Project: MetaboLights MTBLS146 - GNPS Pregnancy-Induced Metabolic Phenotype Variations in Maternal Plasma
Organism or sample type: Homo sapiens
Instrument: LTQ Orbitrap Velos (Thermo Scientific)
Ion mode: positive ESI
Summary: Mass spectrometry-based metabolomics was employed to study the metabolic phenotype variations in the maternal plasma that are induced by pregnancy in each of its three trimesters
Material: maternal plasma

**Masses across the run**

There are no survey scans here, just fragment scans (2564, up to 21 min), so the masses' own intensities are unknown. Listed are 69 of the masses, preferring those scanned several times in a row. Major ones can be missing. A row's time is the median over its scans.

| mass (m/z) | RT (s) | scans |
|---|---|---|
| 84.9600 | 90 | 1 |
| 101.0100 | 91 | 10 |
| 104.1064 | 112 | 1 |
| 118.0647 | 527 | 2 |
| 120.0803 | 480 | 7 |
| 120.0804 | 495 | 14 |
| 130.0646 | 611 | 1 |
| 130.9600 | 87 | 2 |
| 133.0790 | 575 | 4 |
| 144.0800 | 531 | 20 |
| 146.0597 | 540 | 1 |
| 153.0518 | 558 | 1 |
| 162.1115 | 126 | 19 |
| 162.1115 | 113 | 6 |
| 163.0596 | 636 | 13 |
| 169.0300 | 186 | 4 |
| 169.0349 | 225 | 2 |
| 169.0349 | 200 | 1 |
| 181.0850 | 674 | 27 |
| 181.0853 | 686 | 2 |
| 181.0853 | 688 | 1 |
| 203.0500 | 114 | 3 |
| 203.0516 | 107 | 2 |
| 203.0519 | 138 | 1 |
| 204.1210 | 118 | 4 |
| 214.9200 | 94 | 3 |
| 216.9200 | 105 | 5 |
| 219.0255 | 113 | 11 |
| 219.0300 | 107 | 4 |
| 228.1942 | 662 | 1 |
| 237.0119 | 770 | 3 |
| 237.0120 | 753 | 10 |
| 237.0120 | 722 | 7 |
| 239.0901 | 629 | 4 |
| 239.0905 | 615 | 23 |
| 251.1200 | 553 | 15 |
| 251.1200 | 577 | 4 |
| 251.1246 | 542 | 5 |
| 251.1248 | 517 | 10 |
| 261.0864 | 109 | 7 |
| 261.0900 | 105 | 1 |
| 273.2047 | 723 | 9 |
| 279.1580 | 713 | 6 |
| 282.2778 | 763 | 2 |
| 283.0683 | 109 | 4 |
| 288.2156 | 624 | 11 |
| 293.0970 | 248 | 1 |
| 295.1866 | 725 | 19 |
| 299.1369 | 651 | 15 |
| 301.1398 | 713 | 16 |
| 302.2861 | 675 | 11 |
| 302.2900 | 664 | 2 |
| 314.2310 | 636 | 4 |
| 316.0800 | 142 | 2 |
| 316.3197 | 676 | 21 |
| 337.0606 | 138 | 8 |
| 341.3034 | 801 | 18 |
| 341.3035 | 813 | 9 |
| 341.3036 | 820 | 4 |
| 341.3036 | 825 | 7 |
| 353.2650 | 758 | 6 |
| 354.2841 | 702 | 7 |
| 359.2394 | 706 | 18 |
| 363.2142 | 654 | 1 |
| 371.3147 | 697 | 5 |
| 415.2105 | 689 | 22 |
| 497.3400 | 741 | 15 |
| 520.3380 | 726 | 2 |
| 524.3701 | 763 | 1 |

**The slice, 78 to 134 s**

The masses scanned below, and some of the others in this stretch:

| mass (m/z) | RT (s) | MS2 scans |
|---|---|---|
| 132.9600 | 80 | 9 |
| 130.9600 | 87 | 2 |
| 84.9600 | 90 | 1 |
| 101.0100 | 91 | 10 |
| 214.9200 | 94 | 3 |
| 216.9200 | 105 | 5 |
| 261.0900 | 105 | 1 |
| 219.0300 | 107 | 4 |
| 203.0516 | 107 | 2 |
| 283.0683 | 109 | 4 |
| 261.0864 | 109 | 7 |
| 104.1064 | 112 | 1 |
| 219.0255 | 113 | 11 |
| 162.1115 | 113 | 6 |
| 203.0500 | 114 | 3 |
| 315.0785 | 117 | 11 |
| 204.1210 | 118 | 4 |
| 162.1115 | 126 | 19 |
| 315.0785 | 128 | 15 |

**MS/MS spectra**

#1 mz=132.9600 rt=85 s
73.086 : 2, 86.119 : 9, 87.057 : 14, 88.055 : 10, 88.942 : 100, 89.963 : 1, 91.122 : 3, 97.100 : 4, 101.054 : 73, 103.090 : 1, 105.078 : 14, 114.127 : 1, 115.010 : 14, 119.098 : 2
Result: Likely inorganic or metal-containing ion. This scan alone may not settle the call.

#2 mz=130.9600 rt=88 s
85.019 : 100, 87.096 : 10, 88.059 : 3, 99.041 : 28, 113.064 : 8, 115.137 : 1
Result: Likely inorganic or metal-containing ion. This scan alone may not settle the call.

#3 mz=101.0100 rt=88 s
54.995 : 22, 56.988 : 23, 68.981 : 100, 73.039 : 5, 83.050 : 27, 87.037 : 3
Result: Likely inorganic or metal-containing ion. This scan alone may not settle the call.

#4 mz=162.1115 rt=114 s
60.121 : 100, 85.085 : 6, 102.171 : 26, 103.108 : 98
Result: Tentative composition C7H16NO3+. This scan alone may not settle the call. Some main peaks are unassigned, so the spectrum may be mixed.

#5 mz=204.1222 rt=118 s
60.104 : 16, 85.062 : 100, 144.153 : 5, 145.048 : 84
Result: The ion is C9H18NO4+. This scan alone may not settle the call. Some main peaks are unassigned, so the spectrum may be mixed.

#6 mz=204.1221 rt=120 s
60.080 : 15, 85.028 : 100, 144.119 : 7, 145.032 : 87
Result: Tentative composition C9H18NO4+.
Fragment ions:
60.080: C3H10N+
85.028: C4H5O2+

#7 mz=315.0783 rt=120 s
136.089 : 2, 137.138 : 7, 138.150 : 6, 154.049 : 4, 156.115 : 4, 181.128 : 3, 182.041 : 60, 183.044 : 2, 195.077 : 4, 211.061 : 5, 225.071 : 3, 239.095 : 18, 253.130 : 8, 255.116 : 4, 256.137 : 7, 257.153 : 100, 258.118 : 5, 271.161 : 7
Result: Tentative composition C10H16N2NaO8+. This scan alone may not settle the call. Some main peaks are unassigned, so the spectrum may be mixed.

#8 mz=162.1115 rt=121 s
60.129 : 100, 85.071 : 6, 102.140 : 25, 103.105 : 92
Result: Tentative composition C7H16NO3+. This scan alone may not settle the call. Some main peaks are unassigned, so the spectrum may be mixed.

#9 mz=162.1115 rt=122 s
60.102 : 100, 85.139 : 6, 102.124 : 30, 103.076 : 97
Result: Tentative composition C7H16NO3+. Some main peaks are unassigned, so the spectrum may be mixed.

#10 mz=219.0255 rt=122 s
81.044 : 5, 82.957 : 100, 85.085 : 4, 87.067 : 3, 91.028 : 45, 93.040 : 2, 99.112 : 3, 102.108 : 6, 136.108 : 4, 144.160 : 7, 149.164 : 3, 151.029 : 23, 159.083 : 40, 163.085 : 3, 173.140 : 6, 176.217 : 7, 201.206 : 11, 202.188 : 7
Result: Likely inorganic or metal-containing ion. This scan alone may not settle the call.

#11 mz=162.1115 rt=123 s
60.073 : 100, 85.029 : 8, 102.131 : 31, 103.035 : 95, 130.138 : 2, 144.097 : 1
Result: Tentative composition C7H16NO3+. Some main peaks are unassigned, so the spectrum may be mixed.

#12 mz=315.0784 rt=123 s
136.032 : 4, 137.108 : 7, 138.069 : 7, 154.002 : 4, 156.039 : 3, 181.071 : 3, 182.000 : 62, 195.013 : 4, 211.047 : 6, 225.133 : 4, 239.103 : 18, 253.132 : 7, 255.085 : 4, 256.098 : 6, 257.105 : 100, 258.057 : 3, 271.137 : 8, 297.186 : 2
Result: Tentative composition C10H16N2NaO8+. This scan alone may not settle the call. Some main peaks are unassigned, so the spectrum may be mixed.

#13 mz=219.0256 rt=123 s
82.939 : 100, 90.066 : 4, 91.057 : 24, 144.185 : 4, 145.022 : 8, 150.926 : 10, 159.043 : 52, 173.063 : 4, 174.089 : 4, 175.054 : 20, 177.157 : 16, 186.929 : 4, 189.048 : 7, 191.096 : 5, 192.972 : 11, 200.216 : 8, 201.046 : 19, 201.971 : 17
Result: Likely inorganic or metal-containing ion. This scan alone may not settle the call.

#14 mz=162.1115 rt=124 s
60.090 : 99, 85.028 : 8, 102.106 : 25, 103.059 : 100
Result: Tentative composition C7H16NO3+. This scan alone may not settle the call. Some main peaks are unassigned, so the spectrum may be mixed.

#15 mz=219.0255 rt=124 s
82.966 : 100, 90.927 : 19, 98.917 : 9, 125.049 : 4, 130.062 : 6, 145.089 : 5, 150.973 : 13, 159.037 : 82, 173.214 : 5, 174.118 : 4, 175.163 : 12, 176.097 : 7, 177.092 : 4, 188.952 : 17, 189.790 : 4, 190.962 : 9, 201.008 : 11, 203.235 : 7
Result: Likely inorganic or metal-containing ion. This scan alone may not settle the call.

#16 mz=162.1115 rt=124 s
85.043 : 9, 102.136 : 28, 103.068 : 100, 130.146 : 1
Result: Tentative composition C7H16NO3+. Some main peaks are unassigned, so the spectrum may be mixed.

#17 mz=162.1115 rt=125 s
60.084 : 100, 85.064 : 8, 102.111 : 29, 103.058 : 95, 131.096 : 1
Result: Tentative composition C7H16NO3+. This scan alone may not settle the call. Some main peaks are unassigned, so the spectrum may be mixed.

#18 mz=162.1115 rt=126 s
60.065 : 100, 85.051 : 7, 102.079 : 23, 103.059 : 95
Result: Tentative composition C7H16NO3+. This scan alone may not settle the call. Some main peaks are unassigned, so the spectrum may be mixed.

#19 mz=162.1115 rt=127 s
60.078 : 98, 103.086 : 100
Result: Tentative composition C7H16NO3+. This scan alone may not settle the call. Some main peaks are unassigned, so the spectrum may be mixed.

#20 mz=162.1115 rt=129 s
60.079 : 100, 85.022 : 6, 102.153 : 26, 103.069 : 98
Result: Tentative composition C7H16NO3+. This scan alone may not settle the call. Some main peaks are unassigned, so the spectrum may be mixed.

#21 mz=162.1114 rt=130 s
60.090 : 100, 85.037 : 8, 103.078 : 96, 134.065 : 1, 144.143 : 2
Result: Tentative composition C7H16NO3+. This scan alone may not settle the call. Some main peaks are unassigned, so the spectrum may be mixed.

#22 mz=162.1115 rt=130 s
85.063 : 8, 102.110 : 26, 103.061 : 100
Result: Tentative composition C7H16NO3+. This scan alone may not settle the call. Some main peaks are unassigned, so the spectrum may be mixed.

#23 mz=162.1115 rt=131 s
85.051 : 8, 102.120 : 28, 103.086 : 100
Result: Tentative composition C7H16NO3+. This scan alone may not settle the call. Some main peaks are unassigned, so the spectrum may be mixed.

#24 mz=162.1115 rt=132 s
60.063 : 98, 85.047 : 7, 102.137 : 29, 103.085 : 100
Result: The ion is C7H16NO3+. This scan alone may not settle the call. Some main peaks are unassigned, so the spectrum may be mixed.

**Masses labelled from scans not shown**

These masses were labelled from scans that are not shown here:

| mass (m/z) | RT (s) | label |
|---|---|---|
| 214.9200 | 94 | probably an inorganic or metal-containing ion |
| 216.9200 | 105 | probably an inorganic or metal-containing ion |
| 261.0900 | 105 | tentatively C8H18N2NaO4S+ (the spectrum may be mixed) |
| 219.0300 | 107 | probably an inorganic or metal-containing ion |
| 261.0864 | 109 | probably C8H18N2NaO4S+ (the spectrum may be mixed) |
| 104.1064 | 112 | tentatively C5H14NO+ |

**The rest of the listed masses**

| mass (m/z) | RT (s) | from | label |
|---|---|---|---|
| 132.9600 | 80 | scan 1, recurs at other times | probably an inorganic or metal-containing ion (perhaps background, or a peak's tail) |
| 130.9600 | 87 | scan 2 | probably an inorganic or metal-containing ion |
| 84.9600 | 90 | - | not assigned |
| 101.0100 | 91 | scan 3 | probably an inorganic or metal-containing ion |
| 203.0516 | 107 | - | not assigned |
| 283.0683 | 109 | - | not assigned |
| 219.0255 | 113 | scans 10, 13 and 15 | probably an inorganic or metal-containing ion |
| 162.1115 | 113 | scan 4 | tentatively C7H16NO3+ (the spectrum may be mixed) |
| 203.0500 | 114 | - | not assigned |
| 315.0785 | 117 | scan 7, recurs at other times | tentatively C10H16N2NaO8+ (the spectrum may be mixed) (perhaps background, or a peak's tail) |
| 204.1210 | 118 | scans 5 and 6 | probably C9H18NO4+ (the spectrum may be mixed) |
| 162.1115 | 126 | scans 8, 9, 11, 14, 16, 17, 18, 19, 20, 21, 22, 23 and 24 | tentatively C7H16NO3+ (the spectrum may be mixed) |
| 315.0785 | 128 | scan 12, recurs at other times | tentatively C10H16N2NaO8+ (the spectrum may be mixed) (perhaps background, or a peak's tail) |